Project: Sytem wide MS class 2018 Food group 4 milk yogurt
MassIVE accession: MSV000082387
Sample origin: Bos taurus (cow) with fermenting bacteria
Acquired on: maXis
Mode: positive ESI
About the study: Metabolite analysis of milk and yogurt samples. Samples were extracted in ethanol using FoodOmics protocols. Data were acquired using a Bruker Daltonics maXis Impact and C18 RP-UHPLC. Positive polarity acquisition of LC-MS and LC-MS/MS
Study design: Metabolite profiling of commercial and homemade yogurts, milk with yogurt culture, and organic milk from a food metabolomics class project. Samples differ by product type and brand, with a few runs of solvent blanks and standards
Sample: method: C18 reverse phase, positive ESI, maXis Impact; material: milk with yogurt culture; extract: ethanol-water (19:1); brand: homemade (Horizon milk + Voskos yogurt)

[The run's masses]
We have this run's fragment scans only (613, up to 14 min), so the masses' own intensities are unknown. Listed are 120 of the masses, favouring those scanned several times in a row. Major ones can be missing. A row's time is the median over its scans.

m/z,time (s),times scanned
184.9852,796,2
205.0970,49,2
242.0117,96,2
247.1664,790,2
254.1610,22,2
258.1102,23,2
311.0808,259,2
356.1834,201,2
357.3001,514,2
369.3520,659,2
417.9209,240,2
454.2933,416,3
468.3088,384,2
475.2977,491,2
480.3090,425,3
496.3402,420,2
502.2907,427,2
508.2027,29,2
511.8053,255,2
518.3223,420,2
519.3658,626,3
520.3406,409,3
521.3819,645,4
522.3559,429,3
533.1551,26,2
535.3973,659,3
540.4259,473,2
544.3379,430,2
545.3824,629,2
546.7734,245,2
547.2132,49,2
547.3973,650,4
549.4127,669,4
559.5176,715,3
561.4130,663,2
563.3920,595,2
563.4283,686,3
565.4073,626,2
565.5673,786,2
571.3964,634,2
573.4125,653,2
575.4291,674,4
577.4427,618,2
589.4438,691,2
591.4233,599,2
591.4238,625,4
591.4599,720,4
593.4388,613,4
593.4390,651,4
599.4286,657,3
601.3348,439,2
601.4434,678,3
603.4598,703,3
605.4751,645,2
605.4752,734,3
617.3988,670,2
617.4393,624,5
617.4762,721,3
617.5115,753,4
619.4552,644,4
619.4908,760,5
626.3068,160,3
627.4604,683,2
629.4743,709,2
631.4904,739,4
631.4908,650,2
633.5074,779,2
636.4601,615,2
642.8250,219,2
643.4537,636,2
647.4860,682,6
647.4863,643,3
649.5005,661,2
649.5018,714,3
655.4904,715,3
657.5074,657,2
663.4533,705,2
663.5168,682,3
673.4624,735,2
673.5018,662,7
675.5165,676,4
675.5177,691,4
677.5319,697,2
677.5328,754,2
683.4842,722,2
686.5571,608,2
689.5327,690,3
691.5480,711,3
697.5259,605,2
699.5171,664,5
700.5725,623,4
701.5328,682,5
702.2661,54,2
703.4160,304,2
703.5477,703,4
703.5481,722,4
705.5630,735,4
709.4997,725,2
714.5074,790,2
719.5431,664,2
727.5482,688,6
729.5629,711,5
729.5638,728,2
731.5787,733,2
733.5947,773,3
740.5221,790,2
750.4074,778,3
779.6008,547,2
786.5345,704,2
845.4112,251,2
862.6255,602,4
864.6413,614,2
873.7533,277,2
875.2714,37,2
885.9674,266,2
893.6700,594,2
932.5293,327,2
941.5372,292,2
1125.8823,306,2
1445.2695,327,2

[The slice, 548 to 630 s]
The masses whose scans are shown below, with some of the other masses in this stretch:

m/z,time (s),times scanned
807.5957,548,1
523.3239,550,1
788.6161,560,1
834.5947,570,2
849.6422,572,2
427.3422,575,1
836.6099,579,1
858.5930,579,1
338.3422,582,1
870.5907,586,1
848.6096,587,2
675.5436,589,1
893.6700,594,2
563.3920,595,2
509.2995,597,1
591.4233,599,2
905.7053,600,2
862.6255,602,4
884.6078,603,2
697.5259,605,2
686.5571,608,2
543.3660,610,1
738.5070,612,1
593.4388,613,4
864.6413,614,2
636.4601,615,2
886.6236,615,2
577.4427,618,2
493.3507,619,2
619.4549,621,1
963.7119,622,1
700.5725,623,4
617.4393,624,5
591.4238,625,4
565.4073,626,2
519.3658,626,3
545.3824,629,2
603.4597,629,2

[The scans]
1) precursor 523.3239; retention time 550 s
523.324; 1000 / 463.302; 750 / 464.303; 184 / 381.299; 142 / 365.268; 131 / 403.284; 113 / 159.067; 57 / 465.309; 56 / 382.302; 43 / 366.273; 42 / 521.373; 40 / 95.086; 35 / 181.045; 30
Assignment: Tentatively 2,3-diacetyloxypropyl 12-acetyloxyoctadecanoate, CCCCCCC(CCCCCCCCCCC(=O)OCC(COC(C)=O)OC(C)=O)OC(C)=O or a related isomer (C27H48O8, [M+Na]+). (p = 0.52).
Annotated peaks:
  523.324 precursor
  463.302 C25H44NaO6+ loss of C2H4O2
  95.086 C7H11+
Possible structures for C27H48O8 [M+Na]+ (probability):
  2,3-diacetyloxypropyl 12-acetyloxyoctadecanoate, CCCCCCC(CCCCCCCCCCC(=O)OCC(COC(C)=O)OC(C)=O)OC(C)=O (0.37)
  1,3-diacetyloxypropan-2-yl 12-acetyloxyoctadecanoate, CCCCCCC(CCCCCCCCCCC(=O)OC(COC(C)=O)COC(C)=O)OC(C)=O (0.07)
  CCCCCCCC(CCCCCCCCCC(=O)OCC(COC(C)=O)OC(C)=O)OC(C)=O (0.06)
  2,3-diacetyloxypropyl 3-acetyloxyoctadecanoate, CCCCCCCCCCCCCCCC(CC(=O)OCC(COC(C)=O)OC(C)=O)OC(C)=O (0.03)
  something else (0.47)

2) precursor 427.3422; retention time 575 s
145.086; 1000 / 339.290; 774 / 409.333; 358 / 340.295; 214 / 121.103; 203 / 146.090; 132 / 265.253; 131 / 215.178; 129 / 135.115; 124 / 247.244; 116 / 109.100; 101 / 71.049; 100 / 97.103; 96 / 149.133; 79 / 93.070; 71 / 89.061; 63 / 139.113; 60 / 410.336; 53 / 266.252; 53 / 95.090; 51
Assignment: Best ion formula, uncertain: C25H47O5+.
Annotated peaks:
  409.333 C25H45O4+ loss of H2O
  339.290 C21H39O3+ loss of C4H8O2
  265.253 C18H33O+ loss of C7H14O4
  149.133 C11H17+
  145.086 C7H13O3+
  139.113 C9H15O+
  93.070 C7H9+
  71.049 C4H7O+

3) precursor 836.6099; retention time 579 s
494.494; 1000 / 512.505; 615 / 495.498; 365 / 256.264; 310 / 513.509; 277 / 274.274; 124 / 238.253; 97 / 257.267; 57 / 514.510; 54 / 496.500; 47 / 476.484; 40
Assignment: Likely the lipid Hex2Cer 32:0;O2 (C44H85NO13, [M+H]+). (p = 0.73).
Annotated peaks:
  512.505 C32H66NO3+
  494.494 C32H64NO2+
  476.484 C32H62NO+
  274.274 C16H36NO2+
  256.264 C16H34NO+
  238.253 C16H32N+

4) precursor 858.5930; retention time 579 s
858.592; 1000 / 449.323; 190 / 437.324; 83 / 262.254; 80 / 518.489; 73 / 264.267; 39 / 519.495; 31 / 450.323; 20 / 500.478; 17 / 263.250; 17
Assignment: Comes out with scan 3, and the two masses fit one molecule, C44H85NO13, as [M+H]+ there and [M+Na]+ here. Without that clue: Best ion formula, uncertain: C46H84NO13+. A better scan would help confirm this.

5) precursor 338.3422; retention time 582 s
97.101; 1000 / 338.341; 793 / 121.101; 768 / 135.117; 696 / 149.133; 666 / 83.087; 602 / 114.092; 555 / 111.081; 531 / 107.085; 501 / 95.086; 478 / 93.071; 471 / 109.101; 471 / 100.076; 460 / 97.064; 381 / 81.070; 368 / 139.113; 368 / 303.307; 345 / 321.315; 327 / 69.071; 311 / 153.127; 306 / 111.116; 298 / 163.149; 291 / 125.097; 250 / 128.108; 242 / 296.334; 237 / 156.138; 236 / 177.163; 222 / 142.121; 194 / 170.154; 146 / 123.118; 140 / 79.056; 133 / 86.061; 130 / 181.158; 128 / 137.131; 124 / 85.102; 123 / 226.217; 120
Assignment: Tentatively the lipid FA 22:1 amide (C22H43NO, [M+H]+). (p = 0.51).
Annotated peaks:
  338.341 precursor
  321.315 C22H41O+ loss of NH3
  226.217 C14H28NO+ loss of C8H16
  170.154 C10H20NO+ loss of C12H24
  163.149 C12H19+
  156.138 C9H18NO+ loss of C13H26
  153.127 C10H17O+ loss of C12H27N
  149.133 C11H17+
  135.117 C10H15+
  125.097 C8H13O+
  123.118 C9H15+
  121.101 C9H13+
  114.092 C6H12NO+
  111.116 C8H15+
  111.081 C7H11O+
  109.101 C8H13+
  107.085 C8H11+
  100.076 C5H10NO+
  97.101 C7H13+
  95.086 C7H11+
  93.071 C7H9+
  86.061 C4H8NO+
  85.102 C6H13+
  81.070 C6H9+
  69.071 C5H9+

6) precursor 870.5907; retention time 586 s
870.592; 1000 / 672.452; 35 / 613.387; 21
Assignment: [M+Na]+ of Hex2Cer 33:1;O2, C45H85NO13. Another ion of the same compound would help confirm this. (p = 0.92).
Annotated peaks:
  870.592 precursor
  672.452 C32H66NO13+ loss of C13H19Na

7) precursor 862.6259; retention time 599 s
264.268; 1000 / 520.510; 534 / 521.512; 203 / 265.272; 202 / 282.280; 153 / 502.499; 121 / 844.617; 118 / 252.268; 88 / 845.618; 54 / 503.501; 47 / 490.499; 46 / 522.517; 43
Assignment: Hex2Cer 18:1;O2/16:0, C46H87NO13, [M+H]+ (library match). Class: dihexosylceramide.
Annotated peaks:
  844.617 C46H86NO12+ loss of H2O
  520.510 C34H66NO2+
  502.499 C34H64NO+
  490.499 C33H64NO+
  282.280 C18H36NO+
  264.268 C18H34N+
  252.268 C17H34N+

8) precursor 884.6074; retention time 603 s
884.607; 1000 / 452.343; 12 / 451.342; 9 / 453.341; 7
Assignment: Elutes with scan 7, and together they fit one molecule, C46H87NO13, as [M+H]+ there and [M+Na]+ here. Likely the lipid Hex2Cer 34:1;O2 (C46H87NO13, [M+Na]+). A better scan would help confirm this. (p = 0.73).
Annotated peaks:
  884.607 precursor
  453.341 C33H43N+•
  451.342 C27H47O5+

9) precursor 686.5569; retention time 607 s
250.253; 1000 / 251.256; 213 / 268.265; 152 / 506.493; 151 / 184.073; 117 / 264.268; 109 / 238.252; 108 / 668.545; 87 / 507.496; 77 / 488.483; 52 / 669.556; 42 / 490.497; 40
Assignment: Tentatively the lipid HexCer 33:1;O2 (C39H75NO8, [M+H]+). (p = 0.56).
Annotated peaks:
  668.545 C39H74NO7+ loss of H2O
  506.493 C33H64NO2+ loss of C6H12O6
  490.497 C33H64NO+ loss of C6H12O7
  488.483 C33H62NO+ loss of C6H14O7
  264.268 C18H34N+
  250.253 C17H32N+
  238.252 C16H32N+

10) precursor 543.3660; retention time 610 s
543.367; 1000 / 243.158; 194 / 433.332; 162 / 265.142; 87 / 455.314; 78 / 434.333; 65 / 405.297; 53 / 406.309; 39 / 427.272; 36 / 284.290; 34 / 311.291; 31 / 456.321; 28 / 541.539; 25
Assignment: Best ion formula, uncertain: C31H52NaO6+.
Annotated peaks:
  543.367 precursor
  456.321 C27H45NaO4+•
  455.314 C27H44NaO4+ loss of C4H8O2
  433.332 C27H45O4+ loss of C4H7NaO2
  406.309 C25H42O4+•
  405.297 C23H42NaO4+ loss of C8H10O2
  265.142 C13H22NaO4+
  243.158 C13H23O4+

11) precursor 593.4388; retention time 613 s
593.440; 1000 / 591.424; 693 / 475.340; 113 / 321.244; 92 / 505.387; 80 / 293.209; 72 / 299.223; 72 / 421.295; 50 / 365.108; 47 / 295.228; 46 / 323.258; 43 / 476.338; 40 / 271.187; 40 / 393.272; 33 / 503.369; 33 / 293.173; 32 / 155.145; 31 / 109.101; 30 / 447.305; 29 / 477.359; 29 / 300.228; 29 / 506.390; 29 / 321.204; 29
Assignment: Best ion formula, uncertain: C33H62NaO7+.

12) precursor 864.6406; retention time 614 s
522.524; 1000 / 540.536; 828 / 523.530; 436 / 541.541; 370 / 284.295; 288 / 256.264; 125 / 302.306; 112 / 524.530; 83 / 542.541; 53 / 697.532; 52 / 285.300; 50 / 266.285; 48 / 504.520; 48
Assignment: Tentatively the lipid Hex2Cer 34:0;O2 (C46H89NO13, [M+H]+). (p = 0.63).
Annotated peaks:
  540.536 C34H70NO3+
  522.524 C34H68NO2+
  302.306 C18H40NO2+
  284.295 C18H38NO+
  266.285 C18H36N+
  256.264 C16H34NO+

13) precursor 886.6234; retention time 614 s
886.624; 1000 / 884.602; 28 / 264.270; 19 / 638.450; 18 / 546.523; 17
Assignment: Elutes with scan 12, and the two masses fit one molecule, C46H89NO13, as [M+H]+ there and [M+Na]+ here. So this ion is probably C46H89NNaO13+.
Annotated peaks:
  886.624 precursor
  638.450 C32H64NO11+
  546.523 C34H69NNaO2+
  264.270 C18H34N+

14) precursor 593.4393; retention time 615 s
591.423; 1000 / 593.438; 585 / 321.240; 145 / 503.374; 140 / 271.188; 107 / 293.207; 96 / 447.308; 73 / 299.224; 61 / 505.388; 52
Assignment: Best ion formula, uncertain: C33H62NaO7+.

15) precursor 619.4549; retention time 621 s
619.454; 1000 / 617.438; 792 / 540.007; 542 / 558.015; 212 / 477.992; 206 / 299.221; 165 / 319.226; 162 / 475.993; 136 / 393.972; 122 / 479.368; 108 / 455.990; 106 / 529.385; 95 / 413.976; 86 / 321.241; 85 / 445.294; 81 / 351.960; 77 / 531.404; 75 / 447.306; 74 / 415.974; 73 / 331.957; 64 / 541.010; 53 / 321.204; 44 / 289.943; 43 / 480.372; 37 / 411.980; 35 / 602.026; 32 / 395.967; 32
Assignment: Best ion formula, uncertain: C35H64NaO7+.

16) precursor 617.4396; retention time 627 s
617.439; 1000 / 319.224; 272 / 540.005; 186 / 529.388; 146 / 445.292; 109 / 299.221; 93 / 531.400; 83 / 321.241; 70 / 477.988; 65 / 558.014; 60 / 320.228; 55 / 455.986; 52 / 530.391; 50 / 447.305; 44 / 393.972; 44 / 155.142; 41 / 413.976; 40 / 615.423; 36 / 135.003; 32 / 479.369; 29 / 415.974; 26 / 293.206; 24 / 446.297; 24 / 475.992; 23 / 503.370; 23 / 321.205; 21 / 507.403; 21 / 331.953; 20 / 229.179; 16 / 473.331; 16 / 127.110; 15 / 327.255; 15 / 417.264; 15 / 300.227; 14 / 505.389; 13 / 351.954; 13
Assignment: Best ion formula, uncertain: C35H62NaO7+.

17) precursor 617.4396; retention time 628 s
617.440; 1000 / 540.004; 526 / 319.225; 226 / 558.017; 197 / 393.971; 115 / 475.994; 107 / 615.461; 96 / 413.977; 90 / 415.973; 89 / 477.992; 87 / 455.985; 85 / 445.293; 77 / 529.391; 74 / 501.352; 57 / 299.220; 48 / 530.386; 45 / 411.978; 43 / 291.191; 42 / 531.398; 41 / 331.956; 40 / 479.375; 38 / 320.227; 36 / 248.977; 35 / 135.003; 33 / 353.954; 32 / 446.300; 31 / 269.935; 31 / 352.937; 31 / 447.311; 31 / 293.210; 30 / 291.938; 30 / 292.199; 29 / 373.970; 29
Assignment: Best ion formula, uncertain: C35H62NaO7+.

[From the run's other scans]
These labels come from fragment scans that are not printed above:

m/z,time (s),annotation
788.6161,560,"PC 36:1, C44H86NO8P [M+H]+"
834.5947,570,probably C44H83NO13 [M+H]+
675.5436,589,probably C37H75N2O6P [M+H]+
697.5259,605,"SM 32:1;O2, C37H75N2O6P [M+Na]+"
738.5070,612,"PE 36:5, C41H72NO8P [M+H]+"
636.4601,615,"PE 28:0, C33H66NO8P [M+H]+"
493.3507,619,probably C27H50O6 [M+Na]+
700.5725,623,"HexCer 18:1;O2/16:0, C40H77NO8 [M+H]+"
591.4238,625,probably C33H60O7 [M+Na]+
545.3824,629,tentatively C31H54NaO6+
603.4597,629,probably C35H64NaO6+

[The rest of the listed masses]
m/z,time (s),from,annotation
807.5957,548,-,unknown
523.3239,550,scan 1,"tentatively 2,3-diacetyloxypropyl 12-acetyloxyoctadecanoate or an isomer, C27H48O8 [M+Na]+"
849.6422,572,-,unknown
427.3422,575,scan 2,tentatively C25H47O5+
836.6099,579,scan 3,"likely Hex2Cer 32:0;O2, C44H85NO13 [M+H]+"
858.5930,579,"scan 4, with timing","tentatively C46H84NO13+, though it may just be [M+Na]+ of the molecule that gives 836.6099 (likely Hex2Cer 32:0;O2)"
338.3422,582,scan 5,"tentatively FA 22:1 amide, C22H43NO [M+H]+, usually a lab contaminant"
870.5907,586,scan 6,"likely Hex2Cer 33:1;O2, C45H85NO13 [M+Na]+"
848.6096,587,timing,probably [M+H]+ of the molecule that gives 870.5907 (likely Hex2Cer 33:1;O2)
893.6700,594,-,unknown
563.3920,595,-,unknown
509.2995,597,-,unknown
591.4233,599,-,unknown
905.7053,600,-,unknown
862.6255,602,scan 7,"putatively Hex2Cer 18:1;O2/16:0, C46H87NO13 [M+H]+"
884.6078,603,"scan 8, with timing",probably [M+Na]+ of the molecule that gives 862.6255 (putatively Hex2Cer 18:1;O2/16:0)
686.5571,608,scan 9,"tentatively HexCer 33:1;O2, C39H75NO8 [M+H]+"
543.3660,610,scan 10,tentatively C31H52NaO6+
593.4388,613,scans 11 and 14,tentatively C33H62NaO7+
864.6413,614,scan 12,"tentatively Hex2Cer 34:0;O2, C46H89NO13 [M+H]+"
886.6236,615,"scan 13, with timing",probably [M+Na]+ of the molecule that gives 864.6413 (tentatively Hex2Cer 34:0;O2)
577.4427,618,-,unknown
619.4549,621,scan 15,tentatively C35H64NaO7+
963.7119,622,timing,probably [2M+Na]+ of the molecule that gives 493.3507 (C27H50O6)
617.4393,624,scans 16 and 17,tentatively C35H62NaO7+
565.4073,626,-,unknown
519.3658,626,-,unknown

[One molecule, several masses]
- At 586 s, 2 masses probably come from one molecule, likely Hex2Cer 33:1;O2 (C45H85NO13): 870.5907 [M+Na]+ and 848.6096 [M+H]+.
- At 602 s, 2 masses probably come from one molecule, putatively Hex2Cer 18:1;O2/16:0 (C46H87NO13): 862.6255 [M+H]+ and 884.6078 [M+Na]+.
- At 614 s, 2 masses probably come from one molecule, tentatively Hex2Cer 34:0;O2 (C46H89NO13): 864.6413 [M+H]+ and 886.6236 [M+Na]+.
- At 619 s, 2 masses probably come from one molecule, C27H50O6: 493.3507 [M+Na]+ and 963.7119 [2M+Na]+.